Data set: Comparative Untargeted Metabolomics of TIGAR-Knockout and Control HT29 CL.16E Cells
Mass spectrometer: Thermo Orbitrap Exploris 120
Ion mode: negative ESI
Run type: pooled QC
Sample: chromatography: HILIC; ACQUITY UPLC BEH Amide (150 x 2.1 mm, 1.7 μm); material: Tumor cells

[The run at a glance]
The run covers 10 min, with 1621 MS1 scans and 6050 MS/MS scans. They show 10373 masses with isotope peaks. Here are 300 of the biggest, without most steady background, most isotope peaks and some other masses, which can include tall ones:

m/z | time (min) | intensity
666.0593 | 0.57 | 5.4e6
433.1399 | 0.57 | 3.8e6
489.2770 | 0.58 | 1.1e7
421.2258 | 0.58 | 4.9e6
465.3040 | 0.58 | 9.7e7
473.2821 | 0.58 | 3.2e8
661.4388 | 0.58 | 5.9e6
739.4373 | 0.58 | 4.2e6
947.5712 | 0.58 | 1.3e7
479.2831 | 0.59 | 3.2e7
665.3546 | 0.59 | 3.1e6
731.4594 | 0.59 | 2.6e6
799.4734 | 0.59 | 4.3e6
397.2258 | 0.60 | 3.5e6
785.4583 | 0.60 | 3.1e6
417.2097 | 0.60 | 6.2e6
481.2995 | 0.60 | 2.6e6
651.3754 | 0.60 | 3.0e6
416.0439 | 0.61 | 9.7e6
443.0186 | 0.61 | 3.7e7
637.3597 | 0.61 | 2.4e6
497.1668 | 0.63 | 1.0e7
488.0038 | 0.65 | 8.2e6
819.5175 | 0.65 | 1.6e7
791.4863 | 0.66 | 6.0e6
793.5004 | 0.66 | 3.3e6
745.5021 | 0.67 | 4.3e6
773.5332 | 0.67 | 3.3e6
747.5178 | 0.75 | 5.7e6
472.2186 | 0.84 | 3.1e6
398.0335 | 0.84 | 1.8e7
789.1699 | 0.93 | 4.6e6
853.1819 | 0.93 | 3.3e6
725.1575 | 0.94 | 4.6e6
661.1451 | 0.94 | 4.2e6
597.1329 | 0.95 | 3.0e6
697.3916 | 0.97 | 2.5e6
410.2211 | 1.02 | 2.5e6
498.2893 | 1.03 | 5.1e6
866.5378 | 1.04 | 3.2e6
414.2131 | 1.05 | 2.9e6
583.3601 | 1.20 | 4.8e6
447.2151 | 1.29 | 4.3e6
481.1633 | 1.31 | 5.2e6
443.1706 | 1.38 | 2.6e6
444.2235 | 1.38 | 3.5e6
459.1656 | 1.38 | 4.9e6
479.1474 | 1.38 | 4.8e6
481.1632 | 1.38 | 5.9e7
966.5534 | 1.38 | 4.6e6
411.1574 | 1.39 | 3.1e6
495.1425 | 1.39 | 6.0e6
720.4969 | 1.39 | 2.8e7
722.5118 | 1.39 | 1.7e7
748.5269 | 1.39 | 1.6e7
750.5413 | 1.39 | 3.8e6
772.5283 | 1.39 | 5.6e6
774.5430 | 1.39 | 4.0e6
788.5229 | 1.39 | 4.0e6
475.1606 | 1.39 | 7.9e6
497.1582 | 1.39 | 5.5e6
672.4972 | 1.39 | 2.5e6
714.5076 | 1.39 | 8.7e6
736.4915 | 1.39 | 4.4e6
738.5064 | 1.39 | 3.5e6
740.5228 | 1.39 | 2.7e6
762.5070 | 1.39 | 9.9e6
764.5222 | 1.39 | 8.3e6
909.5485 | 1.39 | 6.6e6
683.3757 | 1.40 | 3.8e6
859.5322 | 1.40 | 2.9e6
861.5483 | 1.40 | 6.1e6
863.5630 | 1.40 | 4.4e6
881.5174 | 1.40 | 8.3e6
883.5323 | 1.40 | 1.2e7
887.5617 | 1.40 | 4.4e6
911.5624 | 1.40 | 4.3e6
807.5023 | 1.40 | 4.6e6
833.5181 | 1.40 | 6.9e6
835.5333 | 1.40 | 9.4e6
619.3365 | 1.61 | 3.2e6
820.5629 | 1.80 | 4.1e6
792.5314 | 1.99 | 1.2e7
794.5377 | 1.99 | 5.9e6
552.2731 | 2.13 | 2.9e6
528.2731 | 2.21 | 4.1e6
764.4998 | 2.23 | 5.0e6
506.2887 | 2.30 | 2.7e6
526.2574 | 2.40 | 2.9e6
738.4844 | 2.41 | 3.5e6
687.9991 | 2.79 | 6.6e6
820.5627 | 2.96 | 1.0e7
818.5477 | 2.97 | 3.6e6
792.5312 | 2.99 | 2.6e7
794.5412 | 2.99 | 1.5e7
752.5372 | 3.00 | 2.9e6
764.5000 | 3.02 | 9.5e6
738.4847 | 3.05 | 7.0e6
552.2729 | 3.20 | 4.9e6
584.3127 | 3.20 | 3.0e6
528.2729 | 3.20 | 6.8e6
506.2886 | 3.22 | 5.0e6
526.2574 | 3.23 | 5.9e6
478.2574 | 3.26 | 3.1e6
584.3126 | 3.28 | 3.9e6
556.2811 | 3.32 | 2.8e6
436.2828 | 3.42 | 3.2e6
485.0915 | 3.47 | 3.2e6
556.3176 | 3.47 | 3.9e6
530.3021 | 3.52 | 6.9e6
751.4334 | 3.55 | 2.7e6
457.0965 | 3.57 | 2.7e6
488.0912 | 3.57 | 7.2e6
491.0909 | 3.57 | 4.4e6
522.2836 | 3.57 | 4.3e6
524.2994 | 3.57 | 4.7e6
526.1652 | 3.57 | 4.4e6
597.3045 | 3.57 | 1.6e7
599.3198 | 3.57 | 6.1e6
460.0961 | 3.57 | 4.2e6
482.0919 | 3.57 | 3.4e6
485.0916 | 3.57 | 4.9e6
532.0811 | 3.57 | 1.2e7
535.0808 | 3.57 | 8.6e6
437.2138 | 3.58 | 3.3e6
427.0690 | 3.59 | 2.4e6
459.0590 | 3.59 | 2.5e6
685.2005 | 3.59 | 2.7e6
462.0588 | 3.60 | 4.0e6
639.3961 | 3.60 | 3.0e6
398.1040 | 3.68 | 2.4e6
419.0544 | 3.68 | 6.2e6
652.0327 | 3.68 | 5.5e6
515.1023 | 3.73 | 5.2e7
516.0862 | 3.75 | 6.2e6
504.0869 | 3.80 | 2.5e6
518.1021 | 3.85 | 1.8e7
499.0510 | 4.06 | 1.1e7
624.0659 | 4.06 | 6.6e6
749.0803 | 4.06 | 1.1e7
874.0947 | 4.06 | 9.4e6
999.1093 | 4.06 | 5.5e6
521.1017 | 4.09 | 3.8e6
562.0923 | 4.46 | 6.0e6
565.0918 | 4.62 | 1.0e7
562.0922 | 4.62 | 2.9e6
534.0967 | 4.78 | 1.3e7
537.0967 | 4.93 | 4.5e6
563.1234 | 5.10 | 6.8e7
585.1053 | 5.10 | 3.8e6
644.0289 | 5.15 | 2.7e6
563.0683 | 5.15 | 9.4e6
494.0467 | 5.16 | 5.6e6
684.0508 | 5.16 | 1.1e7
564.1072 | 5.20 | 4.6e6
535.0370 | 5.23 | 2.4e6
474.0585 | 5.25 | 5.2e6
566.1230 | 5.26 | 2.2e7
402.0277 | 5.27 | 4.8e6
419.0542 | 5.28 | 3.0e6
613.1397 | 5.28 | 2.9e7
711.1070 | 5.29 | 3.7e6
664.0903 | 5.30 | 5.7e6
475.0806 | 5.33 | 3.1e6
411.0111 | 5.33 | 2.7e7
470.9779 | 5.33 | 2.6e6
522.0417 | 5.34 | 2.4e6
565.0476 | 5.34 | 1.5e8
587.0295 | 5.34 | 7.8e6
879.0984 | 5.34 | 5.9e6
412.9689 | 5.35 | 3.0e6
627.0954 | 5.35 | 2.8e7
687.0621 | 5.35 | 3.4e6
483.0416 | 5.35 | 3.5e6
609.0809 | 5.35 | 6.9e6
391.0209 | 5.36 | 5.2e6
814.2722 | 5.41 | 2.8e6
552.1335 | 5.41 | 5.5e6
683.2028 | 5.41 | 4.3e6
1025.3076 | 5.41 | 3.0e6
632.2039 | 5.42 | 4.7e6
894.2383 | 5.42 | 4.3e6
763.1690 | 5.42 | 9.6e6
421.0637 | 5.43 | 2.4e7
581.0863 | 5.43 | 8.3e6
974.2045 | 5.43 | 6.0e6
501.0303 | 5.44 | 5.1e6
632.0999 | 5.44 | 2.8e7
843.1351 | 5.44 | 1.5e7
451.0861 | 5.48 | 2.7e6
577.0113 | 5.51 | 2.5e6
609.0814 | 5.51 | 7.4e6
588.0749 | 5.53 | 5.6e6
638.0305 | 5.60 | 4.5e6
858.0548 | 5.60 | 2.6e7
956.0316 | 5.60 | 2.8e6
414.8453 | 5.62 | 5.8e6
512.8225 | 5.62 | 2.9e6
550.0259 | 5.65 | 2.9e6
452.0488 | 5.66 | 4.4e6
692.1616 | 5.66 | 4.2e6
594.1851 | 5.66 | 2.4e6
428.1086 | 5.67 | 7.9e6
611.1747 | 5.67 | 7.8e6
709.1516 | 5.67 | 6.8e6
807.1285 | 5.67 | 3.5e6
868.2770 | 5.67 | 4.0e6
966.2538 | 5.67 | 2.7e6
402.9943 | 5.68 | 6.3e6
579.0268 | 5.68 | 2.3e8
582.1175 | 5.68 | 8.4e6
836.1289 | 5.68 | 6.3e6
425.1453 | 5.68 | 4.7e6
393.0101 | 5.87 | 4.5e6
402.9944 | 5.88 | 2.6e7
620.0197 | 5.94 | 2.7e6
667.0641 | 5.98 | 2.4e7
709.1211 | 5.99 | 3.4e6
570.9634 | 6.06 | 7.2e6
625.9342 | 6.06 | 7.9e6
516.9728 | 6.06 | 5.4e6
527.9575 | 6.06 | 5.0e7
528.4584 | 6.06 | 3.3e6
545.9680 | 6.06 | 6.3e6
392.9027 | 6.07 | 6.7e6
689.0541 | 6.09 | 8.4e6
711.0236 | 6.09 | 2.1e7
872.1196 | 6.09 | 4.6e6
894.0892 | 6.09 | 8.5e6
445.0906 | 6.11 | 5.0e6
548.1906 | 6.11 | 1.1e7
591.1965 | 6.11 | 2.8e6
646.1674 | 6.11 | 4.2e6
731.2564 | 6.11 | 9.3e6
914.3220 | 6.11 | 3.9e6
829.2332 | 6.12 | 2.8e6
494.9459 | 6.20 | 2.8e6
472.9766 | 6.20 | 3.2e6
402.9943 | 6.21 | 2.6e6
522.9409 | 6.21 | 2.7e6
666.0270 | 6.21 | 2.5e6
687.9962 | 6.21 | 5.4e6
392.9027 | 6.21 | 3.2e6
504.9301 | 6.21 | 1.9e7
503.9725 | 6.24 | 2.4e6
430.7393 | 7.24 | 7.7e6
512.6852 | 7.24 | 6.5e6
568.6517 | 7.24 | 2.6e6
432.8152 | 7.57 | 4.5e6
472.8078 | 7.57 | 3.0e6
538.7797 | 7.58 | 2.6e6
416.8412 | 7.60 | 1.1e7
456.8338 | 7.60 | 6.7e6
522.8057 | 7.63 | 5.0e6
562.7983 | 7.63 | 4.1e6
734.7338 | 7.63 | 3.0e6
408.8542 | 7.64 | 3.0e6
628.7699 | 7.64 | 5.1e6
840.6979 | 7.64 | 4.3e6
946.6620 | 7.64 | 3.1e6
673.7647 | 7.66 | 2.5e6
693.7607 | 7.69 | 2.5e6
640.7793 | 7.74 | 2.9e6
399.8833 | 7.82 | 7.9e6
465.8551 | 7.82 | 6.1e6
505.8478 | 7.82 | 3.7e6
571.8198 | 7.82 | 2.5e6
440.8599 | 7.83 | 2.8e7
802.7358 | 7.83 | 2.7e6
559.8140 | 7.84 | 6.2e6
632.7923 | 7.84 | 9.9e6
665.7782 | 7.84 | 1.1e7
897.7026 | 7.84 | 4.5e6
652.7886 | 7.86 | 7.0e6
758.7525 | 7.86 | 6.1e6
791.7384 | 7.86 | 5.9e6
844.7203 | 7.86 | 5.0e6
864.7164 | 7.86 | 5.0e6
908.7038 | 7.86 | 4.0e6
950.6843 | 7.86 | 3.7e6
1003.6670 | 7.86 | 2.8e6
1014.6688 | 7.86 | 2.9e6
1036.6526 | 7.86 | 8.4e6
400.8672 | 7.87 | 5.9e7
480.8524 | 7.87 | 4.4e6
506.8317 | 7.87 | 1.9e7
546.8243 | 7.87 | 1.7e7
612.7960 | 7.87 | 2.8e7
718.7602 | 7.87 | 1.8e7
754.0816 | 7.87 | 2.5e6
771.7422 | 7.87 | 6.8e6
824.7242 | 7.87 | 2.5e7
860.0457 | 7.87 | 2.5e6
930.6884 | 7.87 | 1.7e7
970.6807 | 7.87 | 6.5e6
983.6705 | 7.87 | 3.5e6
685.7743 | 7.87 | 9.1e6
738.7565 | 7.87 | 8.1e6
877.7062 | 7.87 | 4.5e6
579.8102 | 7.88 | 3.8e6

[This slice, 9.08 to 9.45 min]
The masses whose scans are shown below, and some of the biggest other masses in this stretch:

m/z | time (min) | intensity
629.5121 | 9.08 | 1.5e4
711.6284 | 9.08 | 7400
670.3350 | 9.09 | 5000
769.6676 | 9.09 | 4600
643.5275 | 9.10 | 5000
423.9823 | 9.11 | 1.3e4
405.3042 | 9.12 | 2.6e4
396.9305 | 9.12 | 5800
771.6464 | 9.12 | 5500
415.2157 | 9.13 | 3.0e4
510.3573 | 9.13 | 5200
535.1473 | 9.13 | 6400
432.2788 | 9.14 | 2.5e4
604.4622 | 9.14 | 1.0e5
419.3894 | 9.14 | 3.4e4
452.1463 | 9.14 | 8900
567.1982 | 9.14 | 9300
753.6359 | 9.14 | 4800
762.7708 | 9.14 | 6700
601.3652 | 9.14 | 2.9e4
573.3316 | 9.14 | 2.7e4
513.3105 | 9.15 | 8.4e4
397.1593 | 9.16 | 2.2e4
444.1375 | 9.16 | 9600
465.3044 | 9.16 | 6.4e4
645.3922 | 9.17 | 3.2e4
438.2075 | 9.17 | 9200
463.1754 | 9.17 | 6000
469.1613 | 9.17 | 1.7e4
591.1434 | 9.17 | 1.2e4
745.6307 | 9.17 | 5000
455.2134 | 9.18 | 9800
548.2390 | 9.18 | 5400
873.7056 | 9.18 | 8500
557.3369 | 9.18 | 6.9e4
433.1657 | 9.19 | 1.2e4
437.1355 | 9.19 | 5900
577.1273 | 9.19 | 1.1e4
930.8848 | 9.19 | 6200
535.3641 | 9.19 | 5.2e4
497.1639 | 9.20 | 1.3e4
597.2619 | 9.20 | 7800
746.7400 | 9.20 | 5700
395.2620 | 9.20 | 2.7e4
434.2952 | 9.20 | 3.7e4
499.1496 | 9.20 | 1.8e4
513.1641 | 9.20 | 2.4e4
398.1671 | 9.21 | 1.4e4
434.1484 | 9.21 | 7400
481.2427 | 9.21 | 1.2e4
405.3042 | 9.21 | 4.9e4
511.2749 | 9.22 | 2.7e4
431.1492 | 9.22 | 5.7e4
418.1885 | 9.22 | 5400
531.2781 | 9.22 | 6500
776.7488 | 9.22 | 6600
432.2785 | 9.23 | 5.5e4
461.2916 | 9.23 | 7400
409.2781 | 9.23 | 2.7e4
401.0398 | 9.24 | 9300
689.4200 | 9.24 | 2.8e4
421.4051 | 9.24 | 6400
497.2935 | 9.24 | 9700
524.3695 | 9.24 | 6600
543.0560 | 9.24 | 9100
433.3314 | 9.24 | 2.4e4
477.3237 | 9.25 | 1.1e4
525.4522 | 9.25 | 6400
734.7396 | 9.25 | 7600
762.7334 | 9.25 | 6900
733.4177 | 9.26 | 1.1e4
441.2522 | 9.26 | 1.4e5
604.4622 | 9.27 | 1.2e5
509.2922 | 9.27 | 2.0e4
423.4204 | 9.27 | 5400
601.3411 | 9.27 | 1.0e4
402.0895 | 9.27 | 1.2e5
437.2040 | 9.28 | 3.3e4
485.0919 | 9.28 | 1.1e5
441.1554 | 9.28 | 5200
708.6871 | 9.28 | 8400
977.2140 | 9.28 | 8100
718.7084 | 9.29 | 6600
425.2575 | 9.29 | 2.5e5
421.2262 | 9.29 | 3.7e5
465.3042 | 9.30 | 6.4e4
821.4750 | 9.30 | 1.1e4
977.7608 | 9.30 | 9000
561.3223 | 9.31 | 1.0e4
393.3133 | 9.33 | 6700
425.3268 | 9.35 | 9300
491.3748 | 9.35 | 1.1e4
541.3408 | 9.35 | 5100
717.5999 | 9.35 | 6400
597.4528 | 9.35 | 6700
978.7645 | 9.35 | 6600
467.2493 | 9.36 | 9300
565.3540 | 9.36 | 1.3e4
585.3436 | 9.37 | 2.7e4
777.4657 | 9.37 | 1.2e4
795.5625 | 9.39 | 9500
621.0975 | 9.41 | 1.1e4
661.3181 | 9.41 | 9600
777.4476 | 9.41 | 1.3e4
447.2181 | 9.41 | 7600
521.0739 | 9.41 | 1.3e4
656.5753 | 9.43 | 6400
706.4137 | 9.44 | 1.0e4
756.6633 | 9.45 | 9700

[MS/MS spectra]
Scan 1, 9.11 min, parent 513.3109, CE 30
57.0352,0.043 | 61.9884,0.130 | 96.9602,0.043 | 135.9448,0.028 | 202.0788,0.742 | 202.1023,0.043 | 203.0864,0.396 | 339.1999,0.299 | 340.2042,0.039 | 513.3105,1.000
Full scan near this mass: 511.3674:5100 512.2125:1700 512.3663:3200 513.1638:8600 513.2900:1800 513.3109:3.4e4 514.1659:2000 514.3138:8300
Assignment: Tentative formulas, best first: C25H45N4O5S-, score 0.11.

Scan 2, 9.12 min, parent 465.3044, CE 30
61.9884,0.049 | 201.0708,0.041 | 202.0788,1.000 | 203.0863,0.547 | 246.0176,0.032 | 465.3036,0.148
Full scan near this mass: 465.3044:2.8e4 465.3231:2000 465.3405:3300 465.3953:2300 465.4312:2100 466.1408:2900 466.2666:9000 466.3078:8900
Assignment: Ion formula probably C27H45O4S-.

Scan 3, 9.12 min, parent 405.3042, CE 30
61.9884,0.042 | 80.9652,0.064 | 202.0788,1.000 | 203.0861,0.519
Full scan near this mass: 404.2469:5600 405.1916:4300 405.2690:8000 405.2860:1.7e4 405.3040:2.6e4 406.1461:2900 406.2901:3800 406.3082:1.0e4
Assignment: Tentative formulas, best first: C22H45O4S-, score 0.24. The spectrum may be mixed.

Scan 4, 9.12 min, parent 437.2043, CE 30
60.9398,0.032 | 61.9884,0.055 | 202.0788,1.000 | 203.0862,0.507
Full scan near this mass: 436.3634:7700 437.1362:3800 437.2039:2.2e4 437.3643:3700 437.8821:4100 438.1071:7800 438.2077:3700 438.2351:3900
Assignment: Tentative formulas, best first: C20H29N4O7-, score 0.29. The spectrum may be mixed.

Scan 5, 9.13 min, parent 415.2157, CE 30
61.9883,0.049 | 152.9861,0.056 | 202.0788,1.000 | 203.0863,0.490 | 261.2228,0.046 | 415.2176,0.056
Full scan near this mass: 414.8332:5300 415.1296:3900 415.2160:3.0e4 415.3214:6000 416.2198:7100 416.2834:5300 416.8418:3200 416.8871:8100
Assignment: Tentative formulas, best first: C23H32N2O3P-, score 0.20. The spectrum may be mixed.

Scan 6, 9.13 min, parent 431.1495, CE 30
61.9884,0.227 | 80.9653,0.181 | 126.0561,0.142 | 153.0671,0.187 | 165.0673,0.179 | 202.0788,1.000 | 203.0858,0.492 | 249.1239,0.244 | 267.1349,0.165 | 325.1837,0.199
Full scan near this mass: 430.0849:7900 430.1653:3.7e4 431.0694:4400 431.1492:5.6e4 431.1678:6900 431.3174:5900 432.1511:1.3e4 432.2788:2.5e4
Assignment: Tentative formulas, best first: C18H27N2O8S-, score 0.12.

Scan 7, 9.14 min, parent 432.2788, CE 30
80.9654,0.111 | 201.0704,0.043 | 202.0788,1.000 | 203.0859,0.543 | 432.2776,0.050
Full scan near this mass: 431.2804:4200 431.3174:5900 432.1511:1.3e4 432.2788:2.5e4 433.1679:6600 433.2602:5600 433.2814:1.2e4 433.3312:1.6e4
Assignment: Tentative formulas, best first: C22H42NO5S-, score 0.81. The spectrum may be mixed.

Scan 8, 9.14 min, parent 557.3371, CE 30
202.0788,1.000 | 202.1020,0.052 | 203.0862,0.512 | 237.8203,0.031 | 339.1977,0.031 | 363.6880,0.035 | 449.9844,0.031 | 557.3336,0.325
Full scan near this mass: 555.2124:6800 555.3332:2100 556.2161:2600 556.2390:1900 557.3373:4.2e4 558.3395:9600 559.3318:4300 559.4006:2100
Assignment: Tentative formulas, best first: C27H49N4O6S-, score 0.66; C35H45N2O4-, score 0.14. The first would be C27H50N4O6S as [M-H]-.

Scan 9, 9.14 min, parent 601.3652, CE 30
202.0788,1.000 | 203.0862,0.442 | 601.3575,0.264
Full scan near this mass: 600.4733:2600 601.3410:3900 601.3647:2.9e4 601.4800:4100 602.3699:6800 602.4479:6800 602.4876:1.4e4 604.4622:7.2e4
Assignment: Tentative formulas, best first: C37H49N2O5-, score 0.11.

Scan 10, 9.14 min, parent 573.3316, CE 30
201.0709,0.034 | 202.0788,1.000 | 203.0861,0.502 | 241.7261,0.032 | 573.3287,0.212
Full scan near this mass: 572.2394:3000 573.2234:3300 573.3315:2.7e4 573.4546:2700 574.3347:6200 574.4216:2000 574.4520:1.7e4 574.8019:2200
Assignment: Tentative formulas, best first: C26H53O11S-, score 0.14.

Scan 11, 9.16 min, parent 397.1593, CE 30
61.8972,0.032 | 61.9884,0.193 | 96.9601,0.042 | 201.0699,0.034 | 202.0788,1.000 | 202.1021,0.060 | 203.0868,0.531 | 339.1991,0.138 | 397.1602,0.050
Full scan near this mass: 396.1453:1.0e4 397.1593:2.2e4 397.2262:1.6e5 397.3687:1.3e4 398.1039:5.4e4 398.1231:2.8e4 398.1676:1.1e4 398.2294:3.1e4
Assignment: Tentative formulas, best first: C22H25N2O3S-, score 0.50. The spectrum may be mixed.

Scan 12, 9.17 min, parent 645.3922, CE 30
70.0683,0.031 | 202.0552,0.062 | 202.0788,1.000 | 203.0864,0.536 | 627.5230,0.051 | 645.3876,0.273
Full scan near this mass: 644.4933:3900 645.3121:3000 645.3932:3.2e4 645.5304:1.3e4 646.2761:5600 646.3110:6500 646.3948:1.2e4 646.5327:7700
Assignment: Tentative formulas, best first: C37H58O7P-, score 0.89. The first would be C37H59O7P as [M-H]-.

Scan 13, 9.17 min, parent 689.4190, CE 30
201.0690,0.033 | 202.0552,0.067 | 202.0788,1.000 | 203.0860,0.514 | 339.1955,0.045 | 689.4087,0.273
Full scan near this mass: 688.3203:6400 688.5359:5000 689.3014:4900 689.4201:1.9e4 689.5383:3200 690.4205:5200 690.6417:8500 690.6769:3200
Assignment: Tentative formulas, best first: C39H62O8P-, score 0.60. The first would be C39H63O8P as [M-H]-.

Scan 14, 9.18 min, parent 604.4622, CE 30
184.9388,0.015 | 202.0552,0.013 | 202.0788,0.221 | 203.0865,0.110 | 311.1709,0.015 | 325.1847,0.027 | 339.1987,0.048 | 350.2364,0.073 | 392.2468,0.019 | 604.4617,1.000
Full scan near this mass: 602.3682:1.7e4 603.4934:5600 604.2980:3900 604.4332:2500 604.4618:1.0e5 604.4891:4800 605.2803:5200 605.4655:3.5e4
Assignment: Ion C33H66NO6S-, likely [M-H]- of C33H67NO6S; structure open.

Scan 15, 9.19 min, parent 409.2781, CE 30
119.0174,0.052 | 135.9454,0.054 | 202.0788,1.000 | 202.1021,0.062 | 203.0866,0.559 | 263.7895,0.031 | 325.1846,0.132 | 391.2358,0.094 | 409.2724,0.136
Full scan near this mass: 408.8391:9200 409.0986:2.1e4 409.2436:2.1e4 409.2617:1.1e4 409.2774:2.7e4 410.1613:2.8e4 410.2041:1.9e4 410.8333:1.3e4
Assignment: Tentative formulas, best first: C24H41O3S-, score 0.60. The first would be C24H42O3S as [M-H]-. Under C24H41O3S-: assigned product ions: 325.1846 C18H29O3S-, 119.0174 C4H7O2S-. The spectrum may be mixed.

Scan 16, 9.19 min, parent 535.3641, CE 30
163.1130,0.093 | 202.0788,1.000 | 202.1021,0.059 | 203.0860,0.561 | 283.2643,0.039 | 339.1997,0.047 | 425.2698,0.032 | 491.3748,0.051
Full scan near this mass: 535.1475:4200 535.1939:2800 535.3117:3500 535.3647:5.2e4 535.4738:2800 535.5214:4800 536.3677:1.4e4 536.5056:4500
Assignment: Formula C31H52O7 ([M-H]-), rings plus double bonds: 6. No structure assigned.
Annotated peaks: m/z 163.1130 C11H15O- | m/z 491.3748 C30H51O5-

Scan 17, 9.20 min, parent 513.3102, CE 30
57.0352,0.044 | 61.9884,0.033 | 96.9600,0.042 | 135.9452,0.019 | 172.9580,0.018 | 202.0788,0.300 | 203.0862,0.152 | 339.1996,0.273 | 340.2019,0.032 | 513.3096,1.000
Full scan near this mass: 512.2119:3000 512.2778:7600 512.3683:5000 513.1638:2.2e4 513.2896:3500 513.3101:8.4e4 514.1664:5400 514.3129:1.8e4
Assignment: Tentative formulas, best first: C25H45N4O5S-, score 0.09.

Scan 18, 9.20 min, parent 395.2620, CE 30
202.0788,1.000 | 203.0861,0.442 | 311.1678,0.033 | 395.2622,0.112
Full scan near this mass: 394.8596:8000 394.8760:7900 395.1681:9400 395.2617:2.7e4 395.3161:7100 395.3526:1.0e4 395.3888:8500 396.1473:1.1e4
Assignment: Tentative formulas, best first: C23H39O3S-, score 0.88. The first would be C23H40O3S as [M-H]-. The spectrum may be mixed.

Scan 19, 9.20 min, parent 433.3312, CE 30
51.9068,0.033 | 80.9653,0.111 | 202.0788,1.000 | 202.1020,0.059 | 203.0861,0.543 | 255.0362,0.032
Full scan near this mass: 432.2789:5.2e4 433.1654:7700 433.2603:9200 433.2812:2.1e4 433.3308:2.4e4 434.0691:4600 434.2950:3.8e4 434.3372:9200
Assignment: Tentative formulas, best first: C27H45O4-, score 0.70. The first would be C27H46O4 as [M-H]-. The spectrum may be mixed.

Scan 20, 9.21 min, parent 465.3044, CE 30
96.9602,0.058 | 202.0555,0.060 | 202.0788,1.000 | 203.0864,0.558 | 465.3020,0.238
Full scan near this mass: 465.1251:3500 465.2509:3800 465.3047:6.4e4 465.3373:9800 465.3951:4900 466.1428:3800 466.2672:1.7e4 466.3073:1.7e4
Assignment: Ion formula probably C27H45O4S-.

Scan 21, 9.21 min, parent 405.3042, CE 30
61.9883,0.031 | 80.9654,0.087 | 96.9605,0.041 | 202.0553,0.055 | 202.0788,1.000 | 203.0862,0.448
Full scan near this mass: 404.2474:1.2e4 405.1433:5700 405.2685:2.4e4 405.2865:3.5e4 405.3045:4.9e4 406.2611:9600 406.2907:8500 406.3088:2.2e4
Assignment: Tentative formulas, best first: C22H45O4S-, score 0.32. The spectrum may be mixed.

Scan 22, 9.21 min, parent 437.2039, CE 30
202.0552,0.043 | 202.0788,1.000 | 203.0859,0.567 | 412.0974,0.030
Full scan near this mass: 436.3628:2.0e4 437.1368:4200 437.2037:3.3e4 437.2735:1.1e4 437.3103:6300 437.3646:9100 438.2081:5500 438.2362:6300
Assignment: Tentative formulas, best first: C20H29N4O7-, score 0.32. The spectrum may be mixed.

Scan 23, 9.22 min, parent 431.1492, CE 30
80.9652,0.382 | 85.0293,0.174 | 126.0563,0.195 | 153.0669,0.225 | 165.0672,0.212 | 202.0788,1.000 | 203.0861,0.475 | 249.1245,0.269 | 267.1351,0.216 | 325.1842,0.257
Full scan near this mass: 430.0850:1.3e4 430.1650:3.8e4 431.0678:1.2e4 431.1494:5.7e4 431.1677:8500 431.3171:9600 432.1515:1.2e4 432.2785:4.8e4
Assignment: Tentative formulas, best first: C18H27N2O8S-, score 0.72. The first would be C18H28N2O8S as [M-H]-. Under C18H27N2O8S-: assigned product ions: 267.1351 C13H19N2O4-, 249.1245 C13H17N2O3-, 165.0672 C8H9N2O2-, 153.0669 C7H9N2O2-, 126.0563 C6H8NO2-, 85.0293 C4H5O2-, 80.9652 HO3S-.

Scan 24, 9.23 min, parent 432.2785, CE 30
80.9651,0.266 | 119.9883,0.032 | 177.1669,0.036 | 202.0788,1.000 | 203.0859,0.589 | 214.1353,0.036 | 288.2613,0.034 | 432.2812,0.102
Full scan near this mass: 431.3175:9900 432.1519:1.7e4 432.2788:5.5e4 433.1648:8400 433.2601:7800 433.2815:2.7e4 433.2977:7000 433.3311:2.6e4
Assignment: Tentative formulas, best first: C22H42NO5S-, score 0.27.

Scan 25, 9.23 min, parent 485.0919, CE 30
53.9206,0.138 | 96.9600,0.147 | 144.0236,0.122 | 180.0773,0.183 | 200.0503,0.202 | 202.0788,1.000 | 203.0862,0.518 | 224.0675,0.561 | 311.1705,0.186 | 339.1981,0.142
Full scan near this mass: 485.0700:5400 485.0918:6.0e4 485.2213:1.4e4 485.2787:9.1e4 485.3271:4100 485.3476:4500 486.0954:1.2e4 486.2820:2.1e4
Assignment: Tentative formulas, best first: C25H17N4O5S-, score 0.12. The spectrum may be mixed.

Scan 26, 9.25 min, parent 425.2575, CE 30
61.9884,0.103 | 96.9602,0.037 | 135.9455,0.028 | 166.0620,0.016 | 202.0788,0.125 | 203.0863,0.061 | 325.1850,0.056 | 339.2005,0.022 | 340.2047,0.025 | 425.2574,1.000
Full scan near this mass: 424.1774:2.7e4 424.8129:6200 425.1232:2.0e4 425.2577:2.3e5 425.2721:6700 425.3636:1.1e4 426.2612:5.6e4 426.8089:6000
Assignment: Tentative formulas, best first: C22H38N2O4P-, score 0.15.

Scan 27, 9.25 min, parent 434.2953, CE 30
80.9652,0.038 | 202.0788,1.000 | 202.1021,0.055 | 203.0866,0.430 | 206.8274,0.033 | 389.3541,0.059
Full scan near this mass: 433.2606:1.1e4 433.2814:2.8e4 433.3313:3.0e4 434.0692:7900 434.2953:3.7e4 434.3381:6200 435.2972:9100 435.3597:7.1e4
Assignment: No annotation.

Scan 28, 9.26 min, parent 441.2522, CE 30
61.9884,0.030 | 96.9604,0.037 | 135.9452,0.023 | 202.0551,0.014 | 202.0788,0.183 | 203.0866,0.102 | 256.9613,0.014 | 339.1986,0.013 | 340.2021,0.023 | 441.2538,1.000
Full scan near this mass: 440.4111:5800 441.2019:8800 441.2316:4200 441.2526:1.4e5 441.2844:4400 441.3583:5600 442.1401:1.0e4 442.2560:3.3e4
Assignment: Tentative formulas, best first: C22H38N2O5P-, score 0.14.

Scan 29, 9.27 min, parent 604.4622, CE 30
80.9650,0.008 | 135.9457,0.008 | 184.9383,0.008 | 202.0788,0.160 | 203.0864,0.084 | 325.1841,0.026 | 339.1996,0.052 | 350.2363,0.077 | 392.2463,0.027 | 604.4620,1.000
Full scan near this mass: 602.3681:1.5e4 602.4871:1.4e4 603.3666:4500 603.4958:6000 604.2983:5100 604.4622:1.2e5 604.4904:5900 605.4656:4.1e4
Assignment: Ion C33H66NO6S-, likely [M-H]- of C33H67NO6S; structure open.

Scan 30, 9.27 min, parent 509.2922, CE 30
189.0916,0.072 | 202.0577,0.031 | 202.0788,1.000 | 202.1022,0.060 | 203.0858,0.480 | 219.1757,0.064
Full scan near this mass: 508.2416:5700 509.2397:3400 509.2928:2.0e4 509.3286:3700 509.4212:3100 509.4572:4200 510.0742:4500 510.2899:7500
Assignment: Ion formula probably C32H37N4O2-.
Annotated peaks: m/z 189.0916 C12H13O2- | m/z 219.1757 C15H23O-

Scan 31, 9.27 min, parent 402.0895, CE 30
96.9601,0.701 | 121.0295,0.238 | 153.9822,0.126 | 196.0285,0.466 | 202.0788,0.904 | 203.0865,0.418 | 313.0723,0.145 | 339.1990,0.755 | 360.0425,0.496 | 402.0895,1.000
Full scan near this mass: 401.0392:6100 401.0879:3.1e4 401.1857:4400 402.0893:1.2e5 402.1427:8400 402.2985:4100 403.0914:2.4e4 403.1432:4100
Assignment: Mass differences fit C3H6 to 360.0425.

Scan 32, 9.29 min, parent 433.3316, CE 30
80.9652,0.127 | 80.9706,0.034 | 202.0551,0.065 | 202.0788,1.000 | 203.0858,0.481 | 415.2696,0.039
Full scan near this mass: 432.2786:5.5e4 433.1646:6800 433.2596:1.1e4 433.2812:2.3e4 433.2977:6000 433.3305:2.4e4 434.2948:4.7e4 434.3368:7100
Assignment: Tentative formulas, best first: C27H45O4-, score 0.84. The spectrum may be mixed.

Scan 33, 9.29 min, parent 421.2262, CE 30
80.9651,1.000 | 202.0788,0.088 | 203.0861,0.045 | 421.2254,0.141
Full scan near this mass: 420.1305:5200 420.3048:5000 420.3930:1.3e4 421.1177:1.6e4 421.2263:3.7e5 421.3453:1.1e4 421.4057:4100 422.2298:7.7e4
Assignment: [M-H]- of C20H38O7S; probably Docusate, CCCCC(CC)COC(=O)CC(C(=O)OCC(CC)CCCC)S(=O)(=O)O or a near isomer. Likely class: Fatty Acyls.
Annotated peaks: m/z 80.9651 HO3S- | m/z 421.2254 precursor
Ranked candidates for C20H38O7S [M-H]-: Docusate, CCCCC(CC)COC(=O)CC(C(=O)OCC(CC)CCCC)S(=O)(=O)O, p=0.29 | 1,4-dioctoxy-1,4-dioxobutane-2-sulfonic acid, CCCCCCCCOC(=O)CC(C(=O)OCCCCCCCC)S(=O)(=O)O, p=0.06 | 1,4-di(octan-4-yloxy)-1,4-dioxobutane-2-sulfonic acid, CCCCC(CCC)OC(=O)CC(C(=O)OC(CCC)CCCC)S(=O)(=O)O, p=0.05 | 2,3-bis(2-ethylhexyl)-2-sulfobutanedioic acid, CCCCC(CC)CC(C(=O)O)C(CC(CC)CCCC)(C(=O)O)S(=O)(=O)O, p=0.04 | 1,4-di(octan-3-yloxy)-1,4-dioxobutane-2-sulfonic acid, CCCCCC(CC)OC(=O)CC(C(=O)OC(CC)CCCCC)S(=O)(=O)O, p=0.04 | something else, p=0.52

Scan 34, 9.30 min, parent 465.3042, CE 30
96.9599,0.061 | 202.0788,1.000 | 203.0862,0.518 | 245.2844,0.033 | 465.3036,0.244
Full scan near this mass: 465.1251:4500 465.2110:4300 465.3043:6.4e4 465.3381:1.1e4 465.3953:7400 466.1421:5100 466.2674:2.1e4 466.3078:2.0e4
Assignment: Ion formula probably C27H45O4S-.

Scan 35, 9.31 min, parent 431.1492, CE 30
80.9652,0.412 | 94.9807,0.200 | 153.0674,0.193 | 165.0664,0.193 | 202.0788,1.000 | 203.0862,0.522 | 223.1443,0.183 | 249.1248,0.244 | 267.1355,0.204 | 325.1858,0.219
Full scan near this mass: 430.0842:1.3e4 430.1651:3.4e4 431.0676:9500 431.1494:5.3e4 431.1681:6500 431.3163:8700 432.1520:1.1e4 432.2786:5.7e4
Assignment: Tentative formulas, best first: C18H27N2O8S-, score 0.74. The first would be C18H28N2O8S as [M-H]-. Under C18H27N2O8S-: fragment formulas: 267.1355 C13H19N2O4-, 249.1248 C13H17N2O3-, 223.1443 C12H19N2O2-, 165.0664 C8H9N2O2-, 153.0674 C7H9N2O2-, 94.9807 CH3O3S-, 80.9652 HO3S-.

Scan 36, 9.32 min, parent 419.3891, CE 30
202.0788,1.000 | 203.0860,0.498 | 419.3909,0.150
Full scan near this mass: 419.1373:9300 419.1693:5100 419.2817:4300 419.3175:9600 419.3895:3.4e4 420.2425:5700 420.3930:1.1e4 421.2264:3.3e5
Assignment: Ion formula probably C28H51O2-. The spectrum may be mixed.

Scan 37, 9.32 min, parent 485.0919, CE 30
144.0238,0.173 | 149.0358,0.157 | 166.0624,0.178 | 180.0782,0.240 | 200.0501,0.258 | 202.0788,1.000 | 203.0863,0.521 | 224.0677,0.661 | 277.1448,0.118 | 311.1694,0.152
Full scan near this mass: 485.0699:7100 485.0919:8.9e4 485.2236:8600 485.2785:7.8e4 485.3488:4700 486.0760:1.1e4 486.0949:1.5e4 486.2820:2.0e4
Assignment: Tentative formulas, best first: C25H17N4O5S-, score 0.14. The spectrum may be mixed.

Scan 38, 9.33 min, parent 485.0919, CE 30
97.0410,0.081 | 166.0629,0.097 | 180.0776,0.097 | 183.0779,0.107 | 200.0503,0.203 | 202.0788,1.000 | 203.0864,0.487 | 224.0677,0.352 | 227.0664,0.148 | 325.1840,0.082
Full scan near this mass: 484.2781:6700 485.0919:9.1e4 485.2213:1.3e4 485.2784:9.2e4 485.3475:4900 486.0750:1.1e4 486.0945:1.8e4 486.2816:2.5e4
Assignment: Tentative formulas, best first: C14H22N4O13P-, score 0.40; C25H17N4O5S-, score 0.21. The spectrum may be mixed.

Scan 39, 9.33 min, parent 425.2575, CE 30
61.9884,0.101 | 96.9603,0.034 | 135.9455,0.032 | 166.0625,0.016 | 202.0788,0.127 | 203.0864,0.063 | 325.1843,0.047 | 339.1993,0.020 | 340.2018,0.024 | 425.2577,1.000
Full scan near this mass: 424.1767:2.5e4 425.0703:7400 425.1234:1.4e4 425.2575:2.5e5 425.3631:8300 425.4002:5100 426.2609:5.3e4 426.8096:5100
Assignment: Tentative formulas, best first: C22H38N2O4P-, score 0.14.

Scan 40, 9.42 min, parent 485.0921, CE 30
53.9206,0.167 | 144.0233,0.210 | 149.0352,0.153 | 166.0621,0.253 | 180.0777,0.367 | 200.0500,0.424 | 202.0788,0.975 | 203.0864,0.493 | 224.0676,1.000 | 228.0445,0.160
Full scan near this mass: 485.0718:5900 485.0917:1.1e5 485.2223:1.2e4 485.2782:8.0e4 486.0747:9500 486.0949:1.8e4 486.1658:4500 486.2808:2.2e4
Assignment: Tentative formulas, best first: C25H17N4O5S-, score 0.14. The spectrum may be mixed.

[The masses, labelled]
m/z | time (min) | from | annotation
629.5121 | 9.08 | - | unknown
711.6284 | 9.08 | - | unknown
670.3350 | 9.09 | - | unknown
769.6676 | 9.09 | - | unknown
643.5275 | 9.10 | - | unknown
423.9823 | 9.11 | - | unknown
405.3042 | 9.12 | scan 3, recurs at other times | unknown (perhaps background, or a peak's tail)
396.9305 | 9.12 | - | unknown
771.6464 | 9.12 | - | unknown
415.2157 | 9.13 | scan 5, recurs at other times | unknown (perhaps background, or a peak's tail)
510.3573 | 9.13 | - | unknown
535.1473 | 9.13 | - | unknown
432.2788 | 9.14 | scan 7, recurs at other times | unknown (perhaps background, or a peak's tail)
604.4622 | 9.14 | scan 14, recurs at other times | probably C33H67NO6S [M-H]- (perhaps background, or a peak's tail)
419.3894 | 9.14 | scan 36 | tentatively C28H51O2- (the spectrum may be mixed)
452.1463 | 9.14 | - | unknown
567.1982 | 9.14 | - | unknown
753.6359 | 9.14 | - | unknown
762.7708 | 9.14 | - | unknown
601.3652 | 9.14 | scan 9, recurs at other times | unknown (perhaps background, or a peak's tail)
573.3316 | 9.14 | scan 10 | unknown
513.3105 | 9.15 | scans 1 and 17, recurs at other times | unknown (perhaps background, or a peak's tail)
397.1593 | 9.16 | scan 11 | unknown
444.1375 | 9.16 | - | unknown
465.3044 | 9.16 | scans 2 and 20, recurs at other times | tentatively C27H45O4S- (perhaps background, or a peak's tail)
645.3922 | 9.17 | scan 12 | unknown
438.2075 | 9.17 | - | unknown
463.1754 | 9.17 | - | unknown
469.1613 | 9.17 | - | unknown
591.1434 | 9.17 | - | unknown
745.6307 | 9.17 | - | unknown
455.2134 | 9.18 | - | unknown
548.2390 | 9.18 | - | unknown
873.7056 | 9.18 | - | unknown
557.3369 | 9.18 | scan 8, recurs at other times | unknown (perhaps background, or a peak's tail)
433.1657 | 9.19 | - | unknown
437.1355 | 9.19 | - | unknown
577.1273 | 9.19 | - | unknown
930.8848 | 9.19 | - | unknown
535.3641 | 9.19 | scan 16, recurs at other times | probably C31H52O7 [M-H]- (perhaps background, or a peak's tail)
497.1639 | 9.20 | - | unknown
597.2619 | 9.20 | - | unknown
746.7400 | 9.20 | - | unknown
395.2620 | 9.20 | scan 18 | unknown
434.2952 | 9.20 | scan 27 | unknown
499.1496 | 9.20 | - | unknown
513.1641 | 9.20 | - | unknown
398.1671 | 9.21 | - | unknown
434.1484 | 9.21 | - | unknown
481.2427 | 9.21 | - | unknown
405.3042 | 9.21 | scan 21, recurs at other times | unknown (perhaps background, or a peak's tail)
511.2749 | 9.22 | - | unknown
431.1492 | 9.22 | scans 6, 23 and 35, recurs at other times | unknown (perhaps background, or a peak's tail)
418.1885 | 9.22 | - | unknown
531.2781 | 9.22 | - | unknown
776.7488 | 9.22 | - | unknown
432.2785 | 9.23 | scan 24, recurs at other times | unknown (perhaps background, or a peak's tail)
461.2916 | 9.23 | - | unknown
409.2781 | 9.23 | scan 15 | unknown
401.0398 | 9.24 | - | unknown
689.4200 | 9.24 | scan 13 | unknown
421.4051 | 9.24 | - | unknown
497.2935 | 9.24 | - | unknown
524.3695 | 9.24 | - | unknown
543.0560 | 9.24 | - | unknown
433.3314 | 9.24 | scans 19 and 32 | unknown
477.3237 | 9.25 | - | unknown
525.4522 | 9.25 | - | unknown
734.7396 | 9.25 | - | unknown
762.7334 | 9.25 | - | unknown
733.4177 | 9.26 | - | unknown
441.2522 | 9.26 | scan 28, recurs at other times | unknown (perhaps background, or a peak's tail)
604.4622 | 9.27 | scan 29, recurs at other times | probably C33H67NO6S [M-H]- (perhaps background, or a peak's tail)
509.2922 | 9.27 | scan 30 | tentatively C32H37N4O2-
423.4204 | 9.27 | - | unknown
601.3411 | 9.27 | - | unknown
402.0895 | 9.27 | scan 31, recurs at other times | unknown (perhaps background, or a peak's tail)
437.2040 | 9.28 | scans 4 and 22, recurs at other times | unknown (perhaps background, or a peak's tail)
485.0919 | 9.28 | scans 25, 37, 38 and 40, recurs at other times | unknown (perhaps background, or a peak's tail)
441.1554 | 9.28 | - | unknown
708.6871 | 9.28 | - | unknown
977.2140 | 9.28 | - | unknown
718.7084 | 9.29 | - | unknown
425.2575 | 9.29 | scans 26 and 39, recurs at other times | unknown (perhaps background, or a peak's tail)
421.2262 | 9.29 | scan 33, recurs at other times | likely Docusate or an isomer, C20H38O7S [M-H]-, usually a lab contaminant (perhaps background, or a peak's tail)
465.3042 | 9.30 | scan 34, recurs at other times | tentatively C27H45O4S- (perhaps background, or a peak's tail)
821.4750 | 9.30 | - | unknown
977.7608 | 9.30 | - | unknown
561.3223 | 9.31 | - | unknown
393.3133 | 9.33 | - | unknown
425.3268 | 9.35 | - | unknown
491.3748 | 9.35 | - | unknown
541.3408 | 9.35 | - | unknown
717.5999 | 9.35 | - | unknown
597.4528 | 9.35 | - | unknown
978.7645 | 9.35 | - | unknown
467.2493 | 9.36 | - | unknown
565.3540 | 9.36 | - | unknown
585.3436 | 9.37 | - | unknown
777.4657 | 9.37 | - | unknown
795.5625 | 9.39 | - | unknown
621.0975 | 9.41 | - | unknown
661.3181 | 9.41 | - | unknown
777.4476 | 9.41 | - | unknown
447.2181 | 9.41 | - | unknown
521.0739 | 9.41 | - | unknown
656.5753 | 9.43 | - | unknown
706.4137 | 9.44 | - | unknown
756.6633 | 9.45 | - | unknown